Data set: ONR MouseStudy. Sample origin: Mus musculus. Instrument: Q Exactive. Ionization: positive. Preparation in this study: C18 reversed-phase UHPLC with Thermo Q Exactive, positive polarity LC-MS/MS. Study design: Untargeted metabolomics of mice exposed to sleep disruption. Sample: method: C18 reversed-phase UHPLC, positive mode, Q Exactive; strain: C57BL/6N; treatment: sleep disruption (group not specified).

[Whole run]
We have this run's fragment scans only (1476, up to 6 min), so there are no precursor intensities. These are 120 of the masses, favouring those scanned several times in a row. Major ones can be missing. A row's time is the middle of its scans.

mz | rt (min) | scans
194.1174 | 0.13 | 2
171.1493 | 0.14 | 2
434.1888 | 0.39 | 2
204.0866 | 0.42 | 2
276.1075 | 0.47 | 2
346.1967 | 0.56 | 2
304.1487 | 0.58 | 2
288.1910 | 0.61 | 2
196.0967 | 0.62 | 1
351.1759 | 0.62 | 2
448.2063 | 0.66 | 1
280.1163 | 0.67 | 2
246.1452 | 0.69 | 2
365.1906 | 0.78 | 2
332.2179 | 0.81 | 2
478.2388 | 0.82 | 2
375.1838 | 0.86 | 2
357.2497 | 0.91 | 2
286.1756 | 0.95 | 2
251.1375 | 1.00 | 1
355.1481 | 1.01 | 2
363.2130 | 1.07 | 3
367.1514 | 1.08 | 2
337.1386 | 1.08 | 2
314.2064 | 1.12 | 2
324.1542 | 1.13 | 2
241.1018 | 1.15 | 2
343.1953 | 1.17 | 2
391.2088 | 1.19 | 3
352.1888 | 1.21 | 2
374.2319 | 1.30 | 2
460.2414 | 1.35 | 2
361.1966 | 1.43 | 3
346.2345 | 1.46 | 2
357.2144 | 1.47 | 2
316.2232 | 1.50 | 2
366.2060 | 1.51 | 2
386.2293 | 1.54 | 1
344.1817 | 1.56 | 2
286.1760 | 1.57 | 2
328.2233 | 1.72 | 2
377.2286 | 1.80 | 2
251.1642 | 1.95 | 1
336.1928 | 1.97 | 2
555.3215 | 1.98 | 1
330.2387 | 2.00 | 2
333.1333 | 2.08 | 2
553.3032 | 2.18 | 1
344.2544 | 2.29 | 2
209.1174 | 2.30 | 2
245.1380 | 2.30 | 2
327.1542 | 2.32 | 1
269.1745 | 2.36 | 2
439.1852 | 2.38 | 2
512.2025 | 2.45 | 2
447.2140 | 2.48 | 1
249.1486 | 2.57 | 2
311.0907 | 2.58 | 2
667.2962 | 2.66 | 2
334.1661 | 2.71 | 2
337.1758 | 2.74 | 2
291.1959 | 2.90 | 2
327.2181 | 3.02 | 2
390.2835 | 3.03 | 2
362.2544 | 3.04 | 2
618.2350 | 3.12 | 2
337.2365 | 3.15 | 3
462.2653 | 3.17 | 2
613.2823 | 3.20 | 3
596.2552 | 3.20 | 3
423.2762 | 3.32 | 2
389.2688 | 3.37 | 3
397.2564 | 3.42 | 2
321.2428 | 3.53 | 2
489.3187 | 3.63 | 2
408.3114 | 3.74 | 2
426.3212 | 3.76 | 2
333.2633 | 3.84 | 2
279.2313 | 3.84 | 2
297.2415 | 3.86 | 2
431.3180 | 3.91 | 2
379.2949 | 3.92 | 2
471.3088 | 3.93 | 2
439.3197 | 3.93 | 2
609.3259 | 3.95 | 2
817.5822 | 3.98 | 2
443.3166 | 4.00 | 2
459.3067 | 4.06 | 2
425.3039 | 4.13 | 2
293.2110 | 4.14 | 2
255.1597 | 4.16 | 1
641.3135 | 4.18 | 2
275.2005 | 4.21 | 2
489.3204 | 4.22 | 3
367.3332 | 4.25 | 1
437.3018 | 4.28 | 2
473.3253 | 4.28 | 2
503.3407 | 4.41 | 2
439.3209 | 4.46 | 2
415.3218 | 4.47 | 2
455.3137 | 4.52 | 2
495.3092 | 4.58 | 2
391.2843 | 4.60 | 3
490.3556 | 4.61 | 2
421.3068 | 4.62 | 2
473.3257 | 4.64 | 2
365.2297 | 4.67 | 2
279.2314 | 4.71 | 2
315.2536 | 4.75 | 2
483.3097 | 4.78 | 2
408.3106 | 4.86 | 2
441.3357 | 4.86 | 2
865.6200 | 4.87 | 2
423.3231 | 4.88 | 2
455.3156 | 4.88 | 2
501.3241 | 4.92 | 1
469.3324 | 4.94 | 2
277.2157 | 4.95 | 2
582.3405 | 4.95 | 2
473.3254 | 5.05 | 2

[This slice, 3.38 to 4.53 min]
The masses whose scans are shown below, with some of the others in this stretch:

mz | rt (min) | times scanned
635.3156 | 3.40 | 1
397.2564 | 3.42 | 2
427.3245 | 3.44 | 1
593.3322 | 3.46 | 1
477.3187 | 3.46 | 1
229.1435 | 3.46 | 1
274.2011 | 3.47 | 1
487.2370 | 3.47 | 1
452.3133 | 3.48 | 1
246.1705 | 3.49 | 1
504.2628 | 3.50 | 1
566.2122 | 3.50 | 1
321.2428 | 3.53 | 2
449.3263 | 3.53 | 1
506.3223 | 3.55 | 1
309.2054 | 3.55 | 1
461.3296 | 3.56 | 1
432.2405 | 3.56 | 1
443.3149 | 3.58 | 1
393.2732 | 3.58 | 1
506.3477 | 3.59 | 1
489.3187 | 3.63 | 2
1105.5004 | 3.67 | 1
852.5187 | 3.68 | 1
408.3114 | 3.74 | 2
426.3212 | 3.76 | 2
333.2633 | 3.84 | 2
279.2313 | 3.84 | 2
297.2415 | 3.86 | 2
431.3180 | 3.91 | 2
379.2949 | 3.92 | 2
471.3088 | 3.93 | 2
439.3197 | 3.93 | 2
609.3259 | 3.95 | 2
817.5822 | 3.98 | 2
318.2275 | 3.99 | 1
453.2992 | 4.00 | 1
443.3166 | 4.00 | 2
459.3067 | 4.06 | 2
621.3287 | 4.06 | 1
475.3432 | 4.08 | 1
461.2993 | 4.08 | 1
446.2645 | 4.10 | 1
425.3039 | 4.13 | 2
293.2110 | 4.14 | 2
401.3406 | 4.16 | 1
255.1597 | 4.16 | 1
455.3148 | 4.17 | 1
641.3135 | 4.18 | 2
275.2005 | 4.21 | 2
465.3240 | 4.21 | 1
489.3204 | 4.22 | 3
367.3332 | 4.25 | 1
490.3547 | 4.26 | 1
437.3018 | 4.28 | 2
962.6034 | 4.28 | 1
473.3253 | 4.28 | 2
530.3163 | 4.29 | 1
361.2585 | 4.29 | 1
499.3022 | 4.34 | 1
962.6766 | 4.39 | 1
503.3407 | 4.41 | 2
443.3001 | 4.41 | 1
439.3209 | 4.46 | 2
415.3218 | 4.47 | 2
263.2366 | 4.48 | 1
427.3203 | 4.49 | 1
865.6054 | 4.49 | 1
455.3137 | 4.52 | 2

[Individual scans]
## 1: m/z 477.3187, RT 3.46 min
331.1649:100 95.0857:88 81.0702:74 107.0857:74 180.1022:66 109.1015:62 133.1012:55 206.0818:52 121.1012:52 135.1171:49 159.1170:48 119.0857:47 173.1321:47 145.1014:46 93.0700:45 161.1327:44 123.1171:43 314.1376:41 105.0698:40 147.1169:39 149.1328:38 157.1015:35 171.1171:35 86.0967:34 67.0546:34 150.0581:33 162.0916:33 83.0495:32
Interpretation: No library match. Formula: undetermined. By mass alone: 173.1321 C13H17+, 171.1171 C13H15+, 161.1327 C12H17+, 159.1170 C12H15+, 157.1015 C12H13+, 149.1328 C11H17+, 147.1169 C11H15+, 145.1014 C11H13+, 135.1171 C10H15+, 123.1171 C9H15+, 119.0857 C9H11+, 109.1015 C8H13+, 107.0857 C8H11+, 105.0698 C8H9+, 95.0857 C7H11+, 93.0700 C7H9+, 86.0967 C5H12N+, 83.0495 C5H7O+, 81.0702 C6H9+, 67.0546 C5H7+.

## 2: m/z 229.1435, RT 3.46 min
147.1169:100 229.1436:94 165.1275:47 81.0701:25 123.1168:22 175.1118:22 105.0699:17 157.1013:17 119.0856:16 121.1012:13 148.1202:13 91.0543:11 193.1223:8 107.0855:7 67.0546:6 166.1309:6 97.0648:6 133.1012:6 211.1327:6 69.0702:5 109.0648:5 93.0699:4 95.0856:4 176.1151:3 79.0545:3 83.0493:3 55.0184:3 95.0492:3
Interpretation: C12H20O4, [M+H]+: FA 12:2;O2 or an isomer (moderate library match). The places of the oxygens and of any double bond are not determined. (fatty acid).
Peak formulas, by exact mass:
  55.0184 C3H3O+ (loss of C9H18O3)
  67.0546 C5H7+ (loss of C7H14O4)
  69.0702 C5H9+ (loss of C7H12O4)
  79.0545 C6H7+ (loss of C6H14O4)
  81.0701 C6H9+ (loss of C6H12O4)
  83.0493 C5H7O+ (loss of C7H14O3)
  91.0543 C7H7+
  93.0699 C7H9+ (loss of C5H12O4)
  95.0492 C6H7O+ (loss of C6H14O3)
  95.0856 C7H11+ (loss of C5H10O4)
  97.0648 C6H9O+ (loss of C6H12O3)
  105.0699 C8H9+
  107.0855 C8H11+ (loss of C4H10O4)
  109.0648 C7H9O+ (loss of C5H12O3)
  119.0856 C9H11+
  123.1168 C9H15+ (loss of C3H6O4)
  147.1169 C11H15+
  157.1013 C12H13+
  165.1275 C11H17O+ (loss of CH2O2 + H2O)
  175.1118 C12H15O+ (loss of 3 H2O)
  193.1223 C12H17O2+ (loss of 2 H2O)
  229.1436 C12H21O4+ precursor

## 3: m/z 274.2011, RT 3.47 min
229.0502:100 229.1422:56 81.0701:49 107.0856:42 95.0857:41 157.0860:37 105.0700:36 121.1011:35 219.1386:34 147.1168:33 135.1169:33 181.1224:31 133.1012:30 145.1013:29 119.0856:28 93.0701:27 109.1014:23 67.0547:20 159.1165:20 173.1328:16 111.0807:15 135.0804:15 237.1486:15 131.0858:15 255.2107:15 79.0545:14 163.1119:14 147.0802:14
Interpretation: Composition C14H28NO4+; not identified further. This scan alone may not settle the call. (p = 0.90).
Peak formulas, by exact mass:
  67.0547 C5H7+
  79.0545 C6H7+
  81.0701 C6H9+ (loss of C8H19NO4)
  93.0701 C7H9+
  95.0857 C7H11+ (loss of C7H17NO4)
  105.0700 C8H9+
  107.0856 C8H11+
  109.1014 C8H13+ (loss of C6H15NO4)
  111.0807 C7H11O+ (loss of C7H17NO3)
  119.0856 C9H11+
  131.0858 C10H11+
  135.0804 C9H11O+
  135.1169 C10H15+
  145.1013 C11H13+
  147.0802 C10H11O+
  147.1168 C11H15+
  157.0860 C8H13O3+ (loss of C6H15NO)
  159.1165 C12H15+
  163.1119 C11H15O+
  173.1328 C13H17+
  181.1224 C11H17O2+
  229.1422 C12H21O4+ (loss of C2H7N)

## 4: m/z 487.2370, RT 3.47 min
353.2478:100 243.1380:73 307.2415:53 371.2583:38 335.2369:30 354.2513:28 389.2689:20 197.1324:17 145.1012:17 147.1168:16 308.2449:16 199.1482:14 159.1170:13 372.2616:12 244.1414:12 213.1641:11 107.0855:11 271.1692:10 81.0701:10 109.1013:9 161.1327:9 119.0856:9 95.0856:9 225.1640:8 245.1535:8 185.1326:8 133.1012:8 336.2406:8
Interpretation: Likely formula C24H38O8S ([M+H]+, ion C24H39O8S+). (p = 0.93). Class: Steroids and steroid derivatives.
Peak formulas, by exact mass:
  81.0701 C6H9+
  95.0856 C7H11+
  107.0855 C8H11+
  109.1013 C8H13+
  119.0856 C9H11+
  145.1012 C11H13+
  147.1168 C11H15+
  159.1170 C12H15+
  161.1327 C12H17+
  185.1326 C14H17+
  197.1324 C15H17+
  199.1482 C15H19+
  213.1641 C16H21+
  225.1640 C17H21+
  243.1380 C16H19O2+
  245.1535 C16H21O2+
  271.1692 C18H23O2+
  307.2415 C23H31+
  389.2689 C24H37O4+ (loss of H2O4S)

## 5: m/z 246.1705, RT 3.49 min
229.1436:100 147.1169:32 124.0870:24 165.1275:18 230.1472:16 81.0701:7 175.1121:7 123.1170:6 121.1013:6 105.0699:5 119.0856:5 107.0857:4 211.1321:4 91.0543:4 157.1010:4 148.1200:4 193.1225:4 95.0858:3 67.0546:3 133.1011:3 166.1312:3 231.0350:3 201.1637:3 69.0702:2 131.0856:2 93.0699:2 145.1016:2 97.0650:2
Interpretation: Appears at about the same time as scan 2, and the two masses fit one molecule, C12H20O4, as [M+H]+ there and [M+NH4]+ here. A weak lead: FA 12:2;O2, C12H20O4, [M+NH4]+. (p = 0.57).
Peak formulas, by exact mass:
  81.0701 C6H9+ (loss of C6H15NO4)
  91.0543 C7H7+
  105.0699 C8H9+
  107.0857 C8H11+
  119.0856 C9H11+
  123.1170 C9H15+ (loss of C3H9NO4)
  147.1169 C11H15+
  165.1275 C11H17O+
  175.1121 C12H15O+
  211.1321 C12H19O3+ (loss of H2O + NH3)
  229.1436 C12H21O4+ (loss of NH3)

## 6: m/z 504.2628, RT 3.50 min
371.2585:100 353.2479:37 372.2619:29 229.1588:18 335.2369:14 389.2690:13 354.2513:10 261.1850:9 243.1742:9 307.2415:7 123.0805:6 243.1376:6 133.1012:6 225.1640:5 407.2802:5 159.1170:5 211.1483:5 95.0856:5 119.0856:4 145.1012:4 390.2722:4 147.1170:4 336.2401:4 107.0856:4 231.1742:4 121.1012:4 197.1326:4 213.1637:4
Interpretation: Comes out with scan 4, and the two masses fit one molecule, C24H38O8S, as [M+H]+ there and [M+NH4]+ here. That would make the ion C24H42NO8S+.

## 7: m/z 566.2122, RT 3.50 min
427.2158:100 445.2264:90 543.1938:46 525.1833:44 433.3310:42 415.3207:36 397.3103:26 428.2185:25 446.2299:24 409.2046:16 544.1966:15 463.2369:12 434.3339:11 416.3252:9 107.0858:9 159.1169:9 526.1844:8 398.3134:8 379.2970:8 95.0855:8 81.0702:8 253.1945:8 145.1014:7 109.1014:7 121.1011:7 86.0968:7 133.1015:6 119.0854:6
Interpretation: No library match. Formula: undetermined. By mass alone: 159.1169 C12H15+, 145.1014 C11H13+, 119.0854 C9H11+, 109.1014 C8H13+, 107.0858 C8H11+, 95.0855 C7H11+, 86.0968 C5H12N+, 81.0702 C6H9+.

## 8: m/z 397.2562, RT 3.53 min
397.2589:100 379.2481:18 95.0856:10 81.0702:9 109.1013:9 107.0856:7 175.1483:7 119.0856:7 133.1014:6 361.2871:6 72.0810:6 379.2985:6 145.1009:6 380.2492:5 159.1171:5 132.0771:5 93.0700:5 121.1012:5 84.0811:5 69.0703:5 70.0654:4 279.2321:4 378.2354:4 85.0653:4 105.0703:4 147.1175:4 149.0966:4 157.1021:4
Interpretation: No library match. Formula: undetermined. By mass alone: 159.1171 C12H15+, 157.1021 C12H13+, 149.0966 C10H13O+, 147.1175 C11H15+, 145.1009 C11H13+, 119.0856 C9H11+, 109.1013 C8H13+, 107.0856 C8H11+, 105.0703 C8H9+, 95.0856 C7H11+, 93.0700 C7H9+, 85.0653 C5H9O+, 84.0811 C5H10N+, 81.0702 C6H9+, 72.0810 C4H10N+, 70.0654 C4H8N+, 69.0703 C5H9+. Often a marker: 84.0811 (lysine or pipecolate immonium), 70.0654 (proline immonium); isomers are possible.

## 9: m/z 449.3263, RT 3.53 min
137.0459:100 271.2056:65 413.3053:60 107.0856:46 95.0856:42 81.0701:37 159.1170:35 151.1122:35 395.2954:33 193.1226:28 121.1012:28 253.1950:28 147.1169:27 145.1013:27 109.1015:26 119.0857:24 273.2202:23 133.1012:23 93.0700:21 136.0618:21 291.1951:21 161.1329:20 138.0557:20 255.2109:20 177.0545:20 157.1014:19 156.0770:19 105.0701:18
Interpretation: Composition C27H45O5+; not identified further. This scan alone may not settle the call. (p = 0.97).
Peak formulas, by exact mass:
  81.0701 C6H9+
  93.0700 C7H9+
  95.0856 C7H11+
  105.0701 C8H9+
  107.0856 C8H11+
  109.1015 C8H13+
  119.0857 C9H11+
  145.1013 C11H13+
  147.1169 C11H15+
  151.1122 C10H15O+
  157.1014 C12H13+
  159.1170 C12H15+
  161.1329 C12H17+
  177.0545 C10H9O3+
  193.1226 C12H17O2+
  255.2109 C19H27+ (loss of C8H18O5)
  271.2056 C19H27O+ (loss of C8H18O4)
  273.2202 C19H29O+ (loss of C8H16O4)
  291.1951 C18H27O3+ (loss of C9H18O2)
  395.2954 C27H39O2+ (loss of 3 H2O)
  413.3053 C27H41O3+ (loss of 2 H2O)

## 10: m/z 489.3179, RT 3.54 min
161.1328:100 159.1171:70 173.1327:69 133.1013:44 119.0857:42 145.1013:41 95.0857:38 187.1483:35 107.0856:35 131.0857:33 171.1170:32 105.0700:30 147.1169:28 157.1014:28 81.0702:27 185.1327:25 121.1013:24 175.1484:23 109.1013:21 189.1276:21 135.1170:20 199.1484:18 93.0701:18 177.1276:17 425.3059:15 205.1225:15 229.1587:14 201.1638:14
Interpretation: Likely formula C29H44O6 ([M+H]+, ion C29H45O6+). (p = 0.82). Class: Prenol lipids.
Peak formulas, by exact mass:
  81.0702 C6H9+
  93.0701 C7H9+
  95.0857 C7H11+
  105.0700 C8H9+
  107.0856 C8H11+
  109.1013 C8H13+
  119.0857 C9H11+
  131.0857 C10H11+
  135.1170 C10H15+
  145.1013 C11H13+
  147.1169 C11H15+
  157.1014 C12H13+
  159.1171 C12H15+
  161.1328 C12H17+
  171.1170 C13H15+
  173.1327 C13H17+
  175.1484 C13H19+
  177.1276 C12H17O+
  185.1327 C14H17+
  187.1483 C14H19+
  189.1276 C13H17O+
  199.1484 C15H19+
  201.1638 C15H21+
  205.1225 C13H17O2+
  229.1587 C16H21O+
  425.3059 C28H41O3+ (loss of CH2O2 + H2O)
Candidates for C29H44O6 [M+H]+, with the chance of each:
  CC1(C)CCC2(C(=O)O)CCC3=C(CCC4C3(C)CCC3C4(C)CC(O)C(O)C3(C)C(=O)O)C2C1 (0.29)
  something else (0.71)

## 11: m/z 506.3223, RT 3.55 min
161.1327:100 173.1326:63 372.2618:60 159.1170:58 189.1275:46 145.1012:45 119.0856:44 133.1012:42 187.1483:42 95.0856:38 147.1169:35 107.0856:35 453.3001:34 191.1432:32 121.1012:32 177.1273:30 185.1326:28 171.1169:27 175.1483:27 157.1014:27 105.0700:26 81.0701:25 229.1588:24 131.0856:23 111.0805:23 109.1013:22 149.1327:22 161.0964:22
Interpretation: Likely formula C29H44O7 ([M+H]+, ion C29H45O7+). What was isolated is the M+1 isotope of that ion. (p = 0.75)

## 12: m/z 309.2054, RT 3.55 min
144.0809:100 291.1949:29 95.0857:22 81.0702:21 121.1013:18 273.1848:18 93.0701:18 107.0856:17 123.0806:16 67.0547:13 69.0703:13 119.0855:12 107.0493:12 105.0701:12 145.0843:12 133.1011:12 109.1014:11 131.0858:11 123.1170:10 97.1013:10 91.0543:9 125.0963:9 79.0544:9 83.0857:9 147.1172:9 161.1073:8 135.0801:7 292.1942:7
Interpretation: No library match. Formula: undetermined. Precursor loses H2O to 291.1949, 2 H2O to 273.1848. By mass alone: 161.1073 C10H13N2+, 147.1172 C11H15+, 144.0809 C10H10N+, 131.0858 C10H11+, 125.0963 C8H13O+, 123.1170 C9H15+, 123.0806 C8H11O+, 119.0855 C9H11+, 109.1014 C8H13+, 107.0856 C8H11+, 107.0493 C7H7O+, 105.0701 C8H9+, 97.1013 C7H13+, 95.0857 C7H11+, 93.0701 C7H9+, 91.0543 C7H7+, 83.0857 C6H11+, 81.0702 C6H9+, 79.0544 C6H7+, 69.0703 C5H9+, 67.0547 C5H7+.

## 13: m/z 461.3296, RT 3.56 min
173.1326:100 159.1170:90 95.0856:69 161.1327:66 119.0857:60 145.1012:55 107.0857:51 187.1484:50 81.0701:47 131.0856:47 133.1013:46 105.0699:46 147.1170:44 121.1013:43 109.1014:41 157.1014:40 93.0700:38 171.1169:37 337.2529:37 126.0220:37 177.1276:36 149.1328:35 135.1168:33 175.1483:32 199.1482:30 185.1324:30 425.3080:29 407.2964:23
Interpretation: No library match. Tentative formulas, best first: C28H46ClN2O+ 0.11. Precursor loses 2 H2O to 425.3080, 3 H2O to 407.2964. By mass alone: 173.1326 C13H17+, 171.1169 C13H15+, 161.1327 C12H17+, 159.1170 C12H15+, 157.1014 C12H13+, 149.1328 C11H17+, 147.1170 C11H15+, 145.1012 C11H13+, 135.1168 C10H15+, 131.0856 C10H11+, 119.0857 C9H11+, 109.1014 C8H13+, 107.0857 C8H11+, 105.0699 C8H9+, 95.0856 C7H11+, 93.0700 C7H9+, 81.0701 C6H9+.

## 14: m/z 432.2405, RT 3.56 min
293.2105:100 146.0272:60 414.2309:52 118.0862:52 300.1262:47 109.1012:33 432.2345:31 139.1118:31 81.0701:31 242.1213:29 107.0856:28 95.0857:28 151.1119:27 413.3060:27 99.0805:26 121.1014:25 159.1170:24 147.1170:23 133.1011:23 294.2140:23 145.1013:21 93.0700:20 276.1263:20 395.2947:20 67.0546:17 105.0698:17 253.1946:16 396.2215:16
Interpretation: Ion formula probably C21H38NO6S+. This scan alone may not settle the call. (p = 0.67).
Peak formulas, by exact mass:
  67.0546 C5H7+
  81.0701 C6H9+
  93.0700 C7H9+
  95.0857 C7H11+
  99.0805 C6H11O+
  105.0698 C8H9+
  107.0856 C8H11+
  109.1012 C8H13+
  118.0862 C5H12NO2+
  139.1118 C9H15O+
  145.1013 C11H13+
  146.0272 C5H8NO2S+
  147.1170 C11H15+
  151.1119 C10H15O+
  159.1170 C12H15+
  242.1213 C12H20NO2S+ (loss of C9H18O4)
  253.1946 C19H25+
  276.1263 C12H22NO4S+ (loss of C9H16O2)
  293.2105 C18H29O3+ (loss of C3H9NO3S)
  300.1262 C14H22NO4S+ (loss of C7H16O2)
  396.2215 C21H34NO4S+ (loss of 2 H2O)
  414.2309 C21H36NO5S+ (loss of H2O)

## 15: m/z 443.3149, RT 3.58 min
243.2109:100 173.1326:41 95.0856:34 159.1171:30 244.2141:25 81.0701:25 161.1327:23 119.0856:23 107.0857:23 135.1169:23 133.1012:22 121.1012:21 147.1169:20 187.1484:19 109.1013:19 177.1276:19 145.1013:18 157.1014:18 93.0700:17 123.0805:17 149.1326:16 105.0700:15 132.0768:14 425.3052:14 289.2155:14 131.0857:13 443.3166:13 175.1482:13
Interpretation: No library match. Formula: undetermined. Precursor loses H2O to 425.3052. By mass alone: 173.1326 C13H17+, 161.1327 C12H17+, 159.1171 C12H15+, 157.1014 C12H13+, 149.1326 C11H17+, 147.1169 C11H15+, 145.1013 C11H13+, 135.1169 C10H15+, 131.0857 C10H11+, 119.0856 C9H11+, 109.1013 C8H13+, 107.0857 C8H11+, 105.0700 C8H9+, 95.0856 C7H11+, 93.0700 C7H9+, 81.0701 C6H9+.

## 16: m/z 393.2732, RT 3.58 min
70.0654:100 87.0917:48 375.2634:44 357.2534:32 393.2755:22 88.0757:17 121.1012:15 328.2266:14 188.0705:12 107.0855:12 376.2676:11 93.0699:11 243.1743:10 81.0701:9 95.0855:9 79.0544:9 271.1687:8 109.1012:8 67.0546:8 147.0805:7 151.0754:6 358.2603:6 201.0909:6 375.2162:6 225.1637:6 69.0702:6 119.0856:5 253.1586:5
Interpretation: Likely formula C22H36N2O4 ([M+H]+, ion C22H37N2O4+). (p = 0.84).
Peak formulas, by exact mass:
  67.0546 C5H7+
  69.0702 C5H9+
  70.0654 C4H8N+
  79.0544 C6H7+
  81.0701 C6H9+
  87.0917 C4H11N2+
  88.0757 C4H10NO+
  93.0699 C7H9+
  95.0855 C7H11+
  107.0855 C8H11+
  109.1012 C8H13+
  119.0856 C9H11+
  147.0805 C10H11O+
  151.0754 C9H11O2+
  188.0705 C11H10NO2+
  201.0909 C13H13O2+
  243.1743 C17H23O+ (loss of C5H14N2O3)
  328.2266 C21H30NO2+
  357.2534 C22H33N2O2+ (loss of 2 H2O)
  375.2634 C22H35N2O3+ (loss of H2O)
  393.2755 C22H37N2O4+ precursor

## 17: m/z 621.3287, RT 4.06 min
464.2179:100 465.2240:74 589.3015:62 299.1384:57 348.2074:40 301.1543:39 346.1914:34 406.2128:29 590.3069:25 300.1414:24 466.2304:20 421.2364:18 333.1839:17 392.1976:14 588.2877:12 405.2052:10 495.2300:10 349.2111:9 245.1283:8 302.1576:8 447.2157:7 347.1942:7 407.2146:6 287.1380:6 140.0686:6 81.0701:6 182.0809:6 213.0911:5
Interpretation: Likely formula C34H44N4O7 ([M+H]+, ion C34H45N4O7+). (p = 0.74).
Peak formulas, by exact mass:
  81.0701 C6H9+
  182.0809 C9H12NO3+
  213.0911 C14H13O2+
  245.1283 C14H17N2O2+
  287.1380 C16H19N2O3+
  299.1384 C17H19N2O3+
  301.1543 C17H21N2O3+
  346.1914 C22H24N3O+
  348.2074 C22H26N3O+
  392.1976 C23H26N3O3+
  405.2052 C26H29O4+
  406.2128 C24H28N3O3+
  421.2364 C27H33O4+
  447.2157 C28H31O5+ (loss of C6H14N4O2)
  464.2179 C26H30N3O5+ (loss of C8H15NO2)
  465.2240 C26H31N3O5+•
  495.2300 C31H31N2O4+
  589.3015 C33H41N4O6+ (loss of CH4O)

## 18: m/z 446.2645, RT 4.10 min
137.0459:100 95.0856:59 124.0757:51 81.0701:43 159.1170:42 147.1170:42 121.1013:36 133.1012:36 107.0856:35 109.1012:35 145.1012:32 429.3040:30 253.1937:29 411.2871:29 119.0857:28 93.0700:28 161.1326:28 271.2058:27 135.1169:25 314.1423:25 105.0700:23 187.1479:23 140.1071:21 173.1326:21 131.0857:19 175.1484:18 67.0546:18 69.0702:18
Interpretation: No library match. Formula: undetermined. By mass alone: 173.1326 C13H17+, 161.1326 C12H17+, 159.1170 C12H15+, 147.1170 C11H15+, 145.1012 C11H13+, 140.1071 C8H14NO+, 135.1169 C10H15+, 131.0857 C10H11+, 119.0857 C9H11+, 109.1012 C8H13+, 107.0856 C8H11+, 105.0700 C8H9+, 95.0856 C7H11+, 93.0700 C7H9+, 81.0701 C6H9+, 69.0702 C5H9+, 67.0546 C5H7+.

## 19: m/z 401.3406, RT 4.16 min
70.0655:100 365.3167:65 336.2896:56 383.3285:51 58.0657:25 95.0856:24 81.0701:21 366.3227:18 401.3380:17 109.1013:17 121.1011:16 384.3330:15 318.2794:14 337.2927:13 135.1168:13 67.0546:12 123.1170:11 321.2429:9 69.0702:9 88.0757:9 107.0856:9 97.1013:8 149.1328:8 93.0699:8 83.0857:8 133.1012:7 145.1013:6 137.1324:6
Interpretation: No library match. Formula: undetermined. By mass alone: 149.1328 C11H17+, 145.1013 C11H13+, 137.1324 C10H17+, 135.1168 C10H15+, 123.1170 C9H15+, 109.1013 C8H13+, 107.0856 C8H11+, 97.1013 C7H13+, 95.0856 C7H11+, 93.0699 C7H9+, 88.0757 C4H10NO+, 83.0857 C6H11+, 81.0701 C6H9+, 70.0655 C4H8N+, 69.0702 C5H9+, 67.0546 C5H7+, 58.0657 C3H8N+. Often a marker: 70.0655 (proline immonium); isomers are possible.

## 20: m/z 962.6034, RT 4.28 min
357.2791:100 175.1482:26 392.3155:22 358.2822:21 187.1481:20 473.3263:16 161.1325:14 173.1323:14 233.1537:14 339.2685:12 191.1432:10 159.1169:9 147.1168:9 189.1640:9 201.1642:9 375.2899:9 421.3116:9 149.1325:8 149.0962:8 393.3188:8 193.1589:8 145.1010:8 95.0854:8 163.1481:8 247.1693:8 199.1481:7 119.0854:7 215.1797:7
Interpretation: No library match. Formula: undetermined. By mass alone: 173.1323 C13H17+, 163.1481 C12H19+, 161.1325 C12H17+, 159.1169 C12H15+, 149.1325 C11H17+, 147.1168 C11H15+, 145.1010 C11H13+, 119.0854 C9H11+, 95.0854 C7H11+.

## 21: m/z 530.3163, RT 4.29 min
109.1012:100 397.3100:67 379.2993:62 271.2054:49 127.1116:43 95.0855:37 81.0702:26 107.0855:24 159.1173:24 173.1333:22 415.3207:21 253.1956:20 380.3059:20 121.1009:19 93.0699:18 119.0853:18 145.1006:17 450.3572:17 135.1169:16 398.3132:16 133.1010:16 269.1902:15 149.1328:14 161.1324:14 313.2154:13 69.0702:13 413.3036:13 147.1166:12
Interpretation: Ion formula probably C23H48NO12+. The call may need more than this one scan. (p = 0.63).
Peak formulas, by exact mass:
  69.0702 C5H9+
  81.0702 C6H9+
  93.0699 C7H9+
  95.0855 C7H11+
  107.0855 C8H11+
  109.1012 C8H13+
  119.0853 C9H11+
  127.1116 C8H15O+
  135.1169 C10H15+
  145.1006 C11H13+
  147.1166 C11H15+
  149.1328 C11H17+
  159.1173 C12H15+
  161.1324 C12H17+
  173.1333 C13H17+
  253.1956 C19H25+
  269.1902 C19H25O+
  271.2054 C19H27O+

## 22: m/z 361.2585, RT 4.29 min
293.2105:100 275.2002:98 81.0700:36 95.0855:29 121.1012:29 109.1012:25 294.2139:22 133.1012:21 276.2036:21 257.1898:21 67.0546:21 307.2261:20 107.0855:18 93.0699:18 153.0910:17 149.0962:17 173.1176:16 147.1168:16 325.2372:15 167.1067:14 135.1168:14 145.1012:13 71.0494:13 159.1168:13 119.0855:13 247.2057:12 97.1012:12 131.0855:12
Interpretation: A weak lead: FA 18:1;O4 methyl ester, C19H36O6, [M+H]+. (p = 0.58).
Peak formulas, by exact mass:
  67.0546 C5H7+
  71.0494 C4H7O+
  81.0700 C6H9+
  93.0699 C7H9+
  95.0855 C7H11+
  97.1012 C7H13+
  107.0855 C8H11+
  109.1012 C8H13+
  119.0855 C9H11+
  131.0855 C10H11+
  135.1168 C10H15+
  145.1012 C11H13+
  147.1168 C11H15+
  149.0962 C10H13O+
  153.0910 C9H13O2+
  159.1168 C12H15+
  167.1067 C10H15O2+
  173.1176 C9H17O3+ (loss of C10H20O3)
  247.2057 C17H27O+
  257.1898 C18H25O+
  275.2002 C18H27O2+
  293.2105 C18H29O3+
  307.2261 C19H31O3+ (loss of 3 H2O)
  325.2372 C19H33O4+ (loss of 2 H2O)

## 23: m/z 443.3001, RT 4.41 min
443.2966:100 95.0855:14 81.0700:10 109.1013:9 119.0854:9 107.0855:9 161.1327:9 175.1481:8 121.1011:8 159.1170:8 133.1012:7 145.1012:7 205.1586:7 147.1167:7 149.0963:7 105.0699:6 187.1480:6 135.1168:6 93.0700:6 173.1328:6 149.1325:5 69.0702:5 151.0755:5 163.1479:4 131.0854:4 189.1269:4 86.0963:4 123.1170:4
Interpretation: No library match. Formula: undetermined. By mass alone: 173.1328 C13H17+, 163.1479 C12H19+, 161.1327 C12H17+, 159.1170 C12H15+, 149.1325 C11H17+, 149.0963 C10H13O+, 147.1167 C11H15+, 145.1012 C11H13+, 135.1168 C10H15+, 131.0854 C10H11+, 123.1170 C9H15+, 119.0854 C9H11+, 109.1013 C8H13+, 107.0855 C8H11+, 105.0699 C8H9+, 95.0855 C7H11+, 93.0700 C7H9+, 86.0963 C5H12N+, 81.0700 C6H9+, 69.0702 C5H9+. Often a marker: 86.0963 (leucine or isoleucine immonium); isomers are possible.

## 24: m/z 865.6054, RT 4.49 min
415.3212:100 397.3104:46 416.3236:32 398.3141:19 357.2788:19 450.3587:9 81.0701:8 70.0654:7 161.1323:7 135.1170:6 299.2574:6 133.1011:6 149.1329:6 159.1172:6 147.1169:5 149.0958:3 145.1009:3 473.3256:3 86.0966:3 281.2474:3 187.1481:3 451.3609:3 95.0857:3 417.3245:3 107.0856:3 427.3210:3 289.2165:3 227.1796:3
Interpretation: Ion formula probably C48H86N2O9P+. (p = 0.53). Class: Glycerophospholipids.
Peak formulas, by exact mass:
  70.0654 C4H8N+
  81.0701 C6H9+
  135.1170 C10H15+
  147.1169 C11H15+
  149.1329 C11H17+
  159.1172 C12H15+
  161.1323 C12H17+
  299.2574 C18H35O3+
  357.2788 C24H37O2+
  397.3104 C27H41O2+
  415.3212 C27H43O3+
  450.3587 C27H48NO4+

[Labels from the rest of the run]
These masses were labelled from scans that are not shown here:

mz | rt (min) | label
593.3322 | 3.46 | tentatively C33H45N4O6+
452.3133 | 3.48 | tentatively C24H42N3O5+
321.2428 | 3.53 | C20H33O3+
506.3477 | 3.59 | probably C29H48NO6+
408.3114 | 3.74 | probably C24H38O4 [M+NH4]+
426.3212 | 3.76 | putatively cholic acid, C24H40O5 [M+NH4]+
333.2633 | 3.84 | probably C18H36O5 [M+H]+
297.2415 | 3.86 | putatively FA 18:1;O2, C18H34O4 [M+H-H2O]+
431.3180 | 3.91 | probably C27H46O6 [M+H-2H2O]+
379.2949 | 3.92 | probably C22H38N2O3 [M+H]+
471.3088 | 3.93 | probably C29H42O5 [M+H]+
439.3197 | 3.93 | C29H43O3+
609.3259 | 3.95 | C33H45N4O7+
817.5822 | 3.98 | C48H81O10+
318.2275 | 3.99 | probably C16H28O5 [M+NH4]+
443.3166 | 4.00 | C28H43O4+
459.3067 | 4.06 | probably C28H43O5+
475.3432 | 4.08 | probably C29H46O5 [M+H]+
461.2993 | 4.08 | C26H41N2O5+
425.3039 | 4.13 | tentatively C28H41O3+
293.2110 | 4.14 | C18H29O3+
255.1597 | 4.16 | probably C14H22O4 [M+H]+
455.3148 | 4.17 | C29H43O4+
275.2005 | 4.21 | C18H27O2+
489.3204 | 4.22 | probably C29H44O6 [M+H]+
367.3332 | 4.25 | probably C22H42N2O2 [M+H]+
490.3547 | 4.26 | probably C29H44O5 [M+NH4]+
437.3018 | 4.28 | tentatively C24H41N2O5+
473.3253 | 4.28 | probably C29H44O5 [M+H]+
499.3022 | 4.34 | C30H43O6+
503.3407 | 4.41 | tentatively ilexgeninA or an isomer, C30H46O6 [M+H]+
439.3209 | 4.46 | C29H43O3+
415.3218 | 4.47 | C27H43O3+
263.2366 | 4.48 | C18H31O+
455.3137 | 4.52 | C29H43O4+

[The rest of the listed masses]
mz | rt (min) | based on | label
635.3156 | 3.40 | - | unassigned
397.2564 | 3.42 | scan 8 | unassigned
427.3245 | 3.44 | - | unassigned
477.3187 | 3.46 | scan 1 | unassigned
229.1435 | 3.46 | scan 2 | tentatively FA 12:2;O2 or an isomer, C12H20O4 [M+H]+
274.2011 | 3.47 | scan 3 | probably C14H28NO4+
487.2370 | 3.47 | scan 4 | probably C24H38O8S [M+H]+
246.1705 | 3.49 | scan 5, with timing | probably [M+NH4]+ of the molecule that gives 229.1435 (tentatively FA 12:2;O2 or an isomer)
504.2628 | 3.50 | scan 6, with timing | probably [M+NH4]+ of the molecule that gives 487.2370 (C24H38O8S)
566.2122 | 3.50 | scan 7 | unassigned
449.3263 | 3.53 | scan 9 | probably C27H45O5+
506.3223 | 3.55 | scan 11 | perhaps an isotope peak of C29H45O7+
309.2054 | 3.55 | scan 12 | unassigned
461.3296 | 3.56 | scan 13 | unassigned
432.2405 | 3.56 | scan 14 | tentatively C21H38NO6S+
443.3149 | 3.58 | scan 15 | unassigned
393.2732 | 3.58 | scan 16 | probably C22H36N2O4 [M+H]+
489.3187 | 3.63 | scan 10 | probably C29H44O6 [M+H]+
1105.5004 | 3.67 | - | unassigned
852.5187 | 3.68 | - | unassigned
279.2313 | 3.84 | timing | probably [M+H-2H2O]+ of the molecule that gives 297.2415 (putatively FA 18:1;O2)
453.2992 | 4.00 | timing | probably [M+H-H2O]+ of the molecule that gives 471.3088 (C29H42O5)
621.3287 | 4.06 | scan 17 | probably C34H44N4O7 [M+H]+
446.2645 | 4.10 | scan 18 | unassigned
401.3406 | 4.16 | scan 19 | unassigned
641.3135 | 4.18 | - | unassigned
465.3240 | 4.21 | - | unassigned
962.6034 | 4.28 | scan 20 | unassigned
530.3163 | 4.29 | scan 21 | tentatively C23H48NO12+
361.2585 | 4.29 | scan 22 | tentatively FA 18:1;O4 methyl ester, C19H36O6 [M+H]+
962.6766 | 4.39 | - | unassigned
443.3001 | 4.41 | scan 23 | unassigned
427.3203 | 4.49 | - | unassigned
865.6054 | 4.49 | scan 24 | tentatively C48H86N2O9P+

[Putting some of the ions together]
- At 3.46 min, 2 masses probably come from one molecule, tentatively FA 12:2;O2 or an isomer (C12H20O4): 229.1435 [M+H]+ and 246.1705 [M+NH4]+.
- At 3.47 min, 2 masses probably come from one molecule, C24H38O8S: 487.2370 [M+H]+ and 504.2628 [M+NH4]+.
- At 3.86 min, 2 masses probably come from one molecule, putatively FA 18:1;O2 (C18H34O4): 297.2415 [M+H-H2O]+ and 279.2313 [M+H-2H2O]+.
- At 3.93 min, 2 masses probably come from one molecule, C29H42O5: 471.3088 [M+H]+ and 453.2992 [M+H-H2O]+.